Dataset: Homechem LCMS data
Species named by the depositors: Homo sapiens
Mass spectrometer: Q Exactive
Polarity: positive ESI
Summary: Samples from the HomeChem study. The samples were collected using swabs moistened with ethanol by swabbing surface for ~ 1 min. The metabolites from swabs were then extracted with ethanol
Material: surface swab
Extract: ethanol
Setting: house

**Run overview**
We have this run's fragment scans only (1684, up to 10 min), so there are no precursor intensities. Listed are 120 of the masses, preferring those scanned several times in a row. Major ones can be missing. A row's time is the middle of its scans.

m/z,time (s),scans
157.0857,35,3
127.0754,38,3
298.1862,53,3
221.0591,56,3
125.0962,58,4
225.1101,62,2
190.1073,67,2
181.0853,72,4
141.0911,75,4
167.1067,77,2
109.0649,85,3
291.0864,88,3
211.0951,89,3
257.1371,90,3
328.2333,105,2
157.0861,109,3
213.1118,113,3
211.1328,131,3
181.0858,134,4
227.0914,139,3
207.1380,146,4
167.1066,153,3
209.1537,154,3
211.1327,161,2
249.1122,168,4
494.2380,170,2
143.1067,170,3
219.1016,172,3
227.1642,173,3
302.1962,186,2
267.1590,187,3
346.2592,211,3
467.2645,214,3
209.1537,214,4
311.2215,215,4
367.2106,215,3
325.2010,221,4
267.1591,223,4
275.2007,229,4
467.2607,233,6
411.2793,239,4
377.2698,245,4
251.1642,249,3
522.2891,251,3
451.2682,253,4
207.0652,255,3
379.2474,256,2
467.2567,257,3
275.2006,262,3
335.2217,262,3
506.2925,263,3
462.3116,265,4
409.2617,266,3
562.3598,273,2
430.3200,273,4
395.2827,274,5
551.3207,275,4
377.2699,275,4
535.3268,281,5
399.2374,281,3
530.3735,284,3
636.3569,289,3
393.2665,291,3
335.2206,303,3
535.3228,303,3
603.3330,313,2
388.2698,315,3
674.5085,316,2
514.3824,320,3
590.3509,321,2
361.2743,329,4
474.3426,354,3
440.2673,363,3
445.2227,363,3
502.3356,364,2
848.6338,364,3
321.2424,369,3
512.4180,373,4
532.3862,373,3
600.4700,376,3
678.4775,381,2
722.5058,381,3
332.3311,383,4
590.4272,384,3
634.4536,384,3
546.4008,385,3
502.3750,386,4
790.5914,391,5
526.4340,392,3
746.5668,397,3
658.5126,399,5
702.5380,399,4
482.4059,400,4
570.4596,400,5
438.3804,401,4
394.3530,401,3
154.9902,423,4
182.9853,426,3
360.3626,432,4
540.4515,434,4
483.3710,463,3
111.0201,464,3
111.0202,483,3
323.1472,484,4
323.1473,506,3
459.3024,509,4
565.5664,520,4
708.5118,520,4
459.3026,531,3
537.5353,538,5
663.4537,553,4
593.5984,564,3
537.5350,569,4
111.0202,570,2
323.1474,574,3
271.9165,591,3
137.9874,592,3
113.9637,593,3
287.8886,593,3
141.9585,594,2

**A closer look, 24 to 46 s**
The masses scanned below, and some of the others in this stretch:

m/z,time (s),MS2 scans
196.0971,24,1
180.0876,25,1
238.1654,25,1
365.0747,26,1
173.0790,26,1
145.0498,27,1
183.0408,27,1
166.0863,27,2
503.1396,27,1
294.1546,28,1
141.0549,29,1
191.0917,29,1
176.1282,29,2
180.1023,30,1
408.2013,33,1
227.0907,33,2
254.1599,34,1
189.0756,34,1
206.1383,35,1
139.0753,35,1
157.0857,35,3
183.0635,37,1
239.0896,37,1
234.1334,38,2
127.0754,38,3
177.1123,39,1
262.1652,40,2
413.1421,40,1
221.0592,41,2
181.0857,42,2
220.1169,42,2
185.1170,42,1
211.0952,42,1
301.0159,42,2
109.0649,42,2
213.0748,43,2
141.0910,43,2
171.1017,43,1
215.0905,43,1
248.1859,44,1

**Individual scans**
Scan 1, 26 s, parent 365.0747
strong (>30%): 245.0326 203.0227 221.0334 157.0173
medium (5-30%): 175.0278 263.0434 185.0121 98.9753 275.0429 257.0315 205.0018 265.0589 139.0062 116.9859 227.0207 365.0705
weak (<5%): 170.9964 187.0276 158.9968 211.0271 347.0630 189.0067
Precursor loses C6H10O5 to 203.0227, C6H12O6 to 185.0121.

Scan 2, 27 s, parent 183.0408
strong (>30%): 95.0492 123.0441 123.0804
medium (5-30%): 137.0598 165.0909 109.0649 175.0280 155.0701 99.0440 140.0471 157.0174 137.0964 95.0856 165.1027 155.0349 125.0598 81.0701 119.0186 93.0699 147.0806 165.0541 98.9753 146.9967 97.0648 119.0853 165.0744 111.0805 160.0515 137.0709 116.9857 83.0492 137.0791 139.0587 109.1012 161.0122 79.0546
Fragments with one fitting formula: 99.0440 C5H7O2+, 95.0492 C6H7O+, 83.0492 C5H7O+, 79.0546 C6H7+.

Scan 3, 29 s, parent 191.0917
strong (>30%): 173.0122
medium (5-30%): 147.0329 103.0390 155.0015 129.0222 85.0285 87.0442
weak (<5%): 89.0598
Ion formula probably C8H15O5+. Another ion of the same compound would help confirm this.

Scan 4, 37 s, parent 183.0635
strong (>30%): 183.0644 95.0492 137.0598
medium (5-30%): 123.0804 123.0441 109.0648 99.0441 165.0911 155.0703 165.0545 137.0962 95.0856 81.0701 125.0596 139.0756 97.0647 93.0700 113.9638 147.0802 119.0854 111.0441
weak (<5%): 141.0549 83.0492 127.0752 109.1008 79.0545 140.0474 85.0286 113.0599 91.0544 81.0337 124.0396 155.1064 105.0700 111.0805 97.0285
Fragments with one fitting formula: 155.0703 C8H11O3+, 141.0549 C7H9O3+, 127.0752 C7H11O2+, 125.0596 C7H9O2+, 124.0396 C6H6NO2+, 123.0441 C7H7O2+, 113.0599 C6H9O2+, 111.0805 C7H11O+, 111.0441 C6H7O2+, 109.0648 C7H9O+, 105.0700 C8H9+, 99.0441 C5H7O2+, 97.0647 C6H9O+, 97.0285 C5H5O2+, 95.0856 C7H11+, 95.0492 C6H7O+, 93.0700 C7H9+, 91.0544 C7H7+, 85.0286 C4H5O2+, 83.0492 C5H7O+, 81.0701 C6H9+, 81.0337 C5H5O+, 79.0545 C6H7+.

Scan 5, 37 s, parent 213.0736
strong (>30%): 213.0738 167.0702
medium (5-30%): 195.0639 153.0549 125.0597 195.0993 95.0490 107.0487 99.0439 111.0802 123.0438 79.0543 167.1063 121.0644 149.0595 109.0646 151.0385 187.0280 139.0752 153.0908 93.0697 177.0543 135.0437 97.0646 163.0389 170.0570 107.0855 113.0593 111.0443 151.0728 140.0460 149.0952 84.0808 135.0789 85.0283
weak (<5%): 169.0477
Precursor loses H2O to 195.0639. Fragments with one fitting formula: 109.0646 C7H9O+, 99.0439 C5H7O2+, 97.0646 C6H9O+, 95.0490 C6H7O+, 93.0697 C7H9+, 85.0283 C4H5O2+.

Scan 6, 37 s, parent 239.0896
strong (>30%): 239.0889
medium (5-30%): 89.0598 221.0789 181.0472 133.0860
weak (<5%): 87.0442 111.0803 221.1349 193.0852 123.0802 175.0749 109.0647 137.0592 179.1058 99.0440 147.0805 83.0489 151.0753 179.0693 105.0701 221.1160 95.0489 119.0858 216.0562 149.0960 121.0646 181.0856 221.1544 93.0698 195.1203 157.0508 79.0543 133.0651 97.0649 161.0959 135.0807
Ion C10H16NaO5+, likely [M+Na]+ of C10H16O5; structure open. This scan alone may not settle the call.
Fragment ions:
79.0543 C6H7+
83.0489 C5H7O+
87.0442 C4H7O2+
89.0598 C4H9O2+
93.0698 C7H9+
95.0489 C6H7O+
97.0649 C6H9O+
99.0440 C5H7O2+
105.0701 C8H9+
109.0647 C7H9O+
111.0803 C7H11O+
119.0858 C9H11+
121.0646 C8H9O+
133.0651 C9H9O+
133.0860 C6H13O3+
137.0592 C8H9O2+
147.0805 C10H11O+
151.0753 C9H11O2+
179.0693 C10H11O3+
181.0472 C7H10NaO4+ (C3H6O lost)
181.0856 C10H13O3+
221.0789 C10H14NaO4+ (H2O lost)
239.0889 precursor

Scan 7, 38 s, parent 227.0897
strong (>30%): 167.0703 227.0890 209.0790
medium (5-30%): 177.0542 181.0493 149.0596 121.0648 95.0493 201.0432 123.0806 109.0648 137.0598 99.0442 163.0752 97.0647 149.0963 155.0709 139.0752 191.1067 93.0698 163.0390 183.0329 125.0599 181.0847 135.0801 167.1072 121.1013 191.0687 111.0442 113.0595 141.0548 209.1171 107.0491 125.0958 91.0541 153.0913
Ion formula probably C9H16NaO5+.
Fragment ions:
91.0541 C7H7+
93.0698 C7H9+
95.0493 C6H7O+
97.0647 C6H9O+
99.0442 C5H7O2+
107.0491 C7H7O+
109.0648 C7H9O+
111.0442 C6H7O2+
113.0595 C6H9O2+
121.0648 C8H9O+
125.0599 C7H9O2+
137.0598 C8H9O2+
139.0752 C8H11O2+
141.0548 C7H9O3+
149.0596 C9H9O2+
153.0913 C9H13O2+
155.0709 C8H11O3+
167.0703 C9H11O3+
209.0790 C9H14NaO4+ (H2O lost)
227.0890 precursor

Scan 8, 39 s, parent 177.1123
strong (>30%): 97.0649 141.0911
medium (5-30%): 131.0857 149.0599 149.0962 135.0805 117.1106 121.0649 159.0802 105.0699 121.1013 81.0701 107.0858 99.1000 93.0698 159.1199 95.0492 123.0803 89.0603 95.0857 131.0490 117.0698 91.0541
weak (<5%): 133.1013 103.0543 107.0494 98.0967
Ion C8H17O4+, likely [M+H]+ of C8H16O4; structure open.
Fragment ions:
81.0701 C6H9+
89.0603 C4H9O2+ (C4H8O2 lost)
91.0541 C7H7+
93.0698 C7H9+
95.0492 C6H7O+
95.0857 C7H11+
97.0649 C6H9O+
105.0699 C8H9+
107.0494 C7H7O+
141.0911 C8H13O2+ (2 H2O lost)

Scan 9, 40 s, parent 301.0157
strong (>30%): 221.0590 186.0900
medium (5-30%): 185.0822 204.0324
Tentative formulas, best first: C10H10ClN4O3S+ 0.39. Precursor loses SO3 to 221.0590.

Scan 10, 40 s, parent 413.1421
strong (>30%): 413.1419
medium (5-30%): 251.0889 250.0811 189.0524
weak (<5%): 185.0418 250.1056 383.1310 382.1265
Tentatively COc1cc(CC(O)CO)cc(OC)c1OC1OC(CO)C(O)C(O)C1O or a related isomer (C17H26O10, [M+Na]+).
Fragment ions:
185.0418 C6H10NaO5+
189.0524 C9H10NaO3+
250.0811 C11H15NaO5+•
251.0889 C11H16NaO5+
383.1310 C16H24NaO9+ (CH2O lost)
413.1419 precursor

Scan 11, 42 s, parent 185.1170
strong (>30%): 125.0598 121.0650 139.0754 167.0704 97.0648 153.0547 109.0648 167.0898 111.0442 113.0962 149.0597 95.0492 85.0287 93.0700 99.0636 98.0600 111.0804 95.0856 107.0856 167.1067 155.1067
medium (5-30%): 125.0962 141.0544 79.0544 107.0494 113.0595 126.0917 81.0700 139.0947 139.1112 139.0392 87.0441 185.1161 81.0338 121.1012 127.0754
Ion C10H17O3+, likely [M+H]+ of C10H16O3; structure open.
Fragment ions:
79.0544 C6H7+
81.0338 C5H5O+
81.0700 C6H9+
85.0287 C4H5O2+
87.0441 C4H7O2+ (C6H10O lost)
93.0700 C7H9+ (C3H8O3 lost)
95.0492 C6H7O+ (C4H10O2 lost)
95.0856 C7H11+ (C3H6O3 lost)
97.0648 C6H9O+ (C4H8O2 lost)
107.0494 C7H7O+
107.0856 C8H11+ (C2H6O3 lost)
109.0648 C7H9O+ (C3H8O2 lost)
111.0442 C6H7O2+ (C4H10O lost)
111.0804 C7H11O+ (C3H6O2 lost)
113.0595 C6H9O2+ (C4H8O lost)
113.0962 C7H13O+ (C3H4O2 lost)
121.0650 C8H9O+
121.1012 C9H13+ (CH2O2 + H2O lost)
125.0598 C7H9O2+ (C3H8O lost)
127.0754 C7H11O2+ (C3H6O lost)
139.0754 C8H11O2+ (C2H6O lost)
139.1112 C9H15O+ (CH2O2 lost)
141.0544 C7H9O3+ (C3H8 lost)
155.1067 C9H15O2+ (CH2O lost)
167.1067 C10H15O2+ (H2O lost)
185.1161 precursor

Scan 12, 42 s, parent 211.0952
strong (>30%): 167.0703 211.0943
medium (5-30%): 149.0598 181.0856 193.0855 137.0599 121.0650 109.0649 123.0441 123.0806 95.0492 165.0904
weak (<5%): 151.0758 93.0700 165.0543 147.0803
Ion formula probably C9H16NaO4+. The call may need more than this one scan.

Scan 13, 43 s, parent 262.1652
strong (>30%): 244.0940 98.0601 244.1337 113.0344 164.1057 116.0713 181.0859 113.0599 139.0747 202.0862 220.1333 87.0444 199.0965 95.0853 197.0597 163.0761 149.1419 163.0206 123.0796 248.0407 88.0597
Ion formula probably C12H24NO5+. This scan alone may not settle the call.

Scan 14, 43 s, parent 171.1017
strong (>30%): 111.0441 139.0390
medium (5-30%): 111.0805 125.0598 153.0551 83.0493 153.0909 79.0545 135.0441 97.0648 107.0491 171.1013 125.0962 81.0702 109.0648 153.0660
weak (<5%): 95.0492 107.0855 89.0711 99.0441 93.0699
Ion C9H15O3+, likely [M+H]+ of C9H14O3; structure open.
Fragment ions:
79.0545 C6H7+ (C3H8O3 lost)
81.0702 C6H9+ (C3H6O3 lost)
83.0493 C5H7O+ (C4H8O2 lost)
93.0699 C7H9+ (C2H6O3 lost)
95.0492 C6H7O+ (C3H8O2 lost)
97.0648 C6H9O+ (C3H6O2 lost)
99.0441 C5H7O2+ (C4H8O lost)
107.0491 C7H7O+
107.0855 C8H11+ (CH2O2 + H2O lost)
109.0648 C7H9O+ (C2H6O2 lost)
111.0441 C6H7O2+ (C3H8O lost)
111.0805 C7H11O+ (C2H4O2 lost)
125.0598 C7H9O2+ (C2H6O lost)
153.0909 C9H13O2+ (H2O lost)
171.1013 precursor

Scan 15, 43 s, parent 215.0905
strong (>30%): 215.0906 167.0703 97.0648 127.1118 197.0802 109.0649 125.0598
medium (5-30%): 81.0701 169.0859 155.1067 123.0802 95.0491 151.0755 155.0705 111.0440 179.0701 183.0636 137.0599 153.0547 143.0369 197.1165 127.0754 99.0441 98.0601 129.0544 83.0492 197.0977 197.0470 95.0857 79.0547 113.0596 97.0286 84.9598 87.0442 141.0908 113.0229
Ion formula probably C10H15O5+. This scan alone may not settle the call.
Fragment ions:
79.0547 C6H7+
81.0701 C6H9+
83.0492 C5H7O+
87.0442 C4H7O2+
95.0491 C6H7O+
95.0857 C7H11+
97.0286 C5H5O2+
97.0648 C6H9O+
99.0441 C5H7O2+
109.0649 C7H9O+
111.0440 C6H7O2+
113.0229 C5H5O3+
113.0596 C6H9O2+
125.0598 C7H9O2+ (C3H6O3 lost)
127.0754 C7H11O2+ (C3H4O3 lost)
127.1118 C8H15O+ (C2O4 lost)
129.0544 C6H9O3+ (C4H6O2 lost)
137.0599 C8H9O2+ (C2H6O3 lost)
141.0908 C8H13O2+ (C2H2O3 lost)
151.0755 C9H11O2+ (CH2O2 + H2O lost)
153.0547 C8H9O3+ (C2H6O2 lost)
155.0705 C8H11O3+ (C2H4O2 lost)
167.0703 C9H11O3+ (CH4O2 lost)
169.0859 C9H13O3+ (CH2O2 lost)
179.0701 C10H11O3+ (2 H2O lost)
197.0802 C10H13O4+ (H2O lost)
215.0906 precursor

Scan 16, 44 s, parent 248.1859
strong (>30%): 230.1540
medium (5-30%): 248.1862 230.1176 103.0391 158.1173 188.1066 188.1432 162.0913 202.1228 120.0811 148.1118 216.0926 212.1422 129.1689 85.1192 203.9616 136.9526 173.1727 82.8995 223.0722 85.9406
Ion formula probably C12H26NO4+. This scan alone may not settle the call.

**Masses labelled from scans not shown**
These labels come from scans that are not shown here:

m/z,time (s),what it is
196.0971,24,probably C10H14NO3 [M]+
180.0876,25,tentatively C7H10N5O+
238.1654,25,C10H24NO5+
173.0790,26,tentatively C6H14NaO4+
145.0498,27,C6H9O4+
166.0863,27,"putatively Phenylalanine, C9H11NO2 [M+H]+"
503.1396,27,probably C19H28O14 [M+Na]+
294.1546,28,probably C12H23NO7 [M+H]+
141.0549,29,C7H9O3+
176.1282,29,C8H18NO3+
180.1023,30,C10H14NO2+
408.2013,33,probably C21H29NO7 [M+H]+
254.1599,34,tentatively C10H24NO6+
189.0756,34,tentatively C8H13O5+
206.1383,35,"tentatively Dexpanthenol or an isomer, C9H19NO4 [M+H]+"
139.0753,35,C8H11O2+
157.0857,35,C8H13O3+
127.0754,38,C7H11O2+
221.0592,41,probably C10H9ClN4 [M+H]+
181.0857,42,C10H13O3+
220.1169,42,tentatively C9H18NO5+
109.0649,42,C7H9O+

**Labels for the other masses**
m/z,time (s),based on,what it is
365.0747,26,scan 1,unknown
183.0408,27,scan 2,unknown
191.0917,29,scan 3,tentatively C8H15O5+
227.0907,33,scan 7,tentatively C9H16NaO5+
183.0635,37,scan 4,unknown
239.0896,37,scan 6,probably C10H16O5 [M+Na]+
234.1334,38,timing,probably [M+NH4]+ of the molecule that gives 239.0896 (C10H16O5)
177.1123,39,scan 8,probably C8H16O4 [M+H]+
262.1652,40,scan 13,tentatively C12H24NO5+
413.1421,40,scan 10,"tentatively COc1cc(CC(O)CO)cc(OC)c1OC1OC(CO)C(O)C(O)C1O or an isomer, C17H26O10 [M+Na]+"
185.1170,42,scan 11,probably C10H16O3 [M+H]+
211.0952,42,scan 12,tentatively C9H16NaO4+
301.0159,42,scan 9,unknown
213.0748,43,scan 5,unknown
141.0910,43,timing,probably [M+H-2H2O]+ of the molecule that gives 177.1123 (C8H16O4)
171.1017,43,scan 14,probably C9H14O3 [M+H]+
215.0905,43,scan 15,tentatively C10H15O5+
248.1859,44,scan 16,tentatively C12H26NO4+

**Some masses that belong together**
- At 37 s, 2 masses probably come from one molecule, C10H16O5: 239.0896 [M+Na]+ and 234.1334 [M+NH4]+.
- At 39 s, 2 masses probably come from one molecule, C8H16O4: 177.1123 [M+H]+ and 141.0910 [M+H-2H2O]+.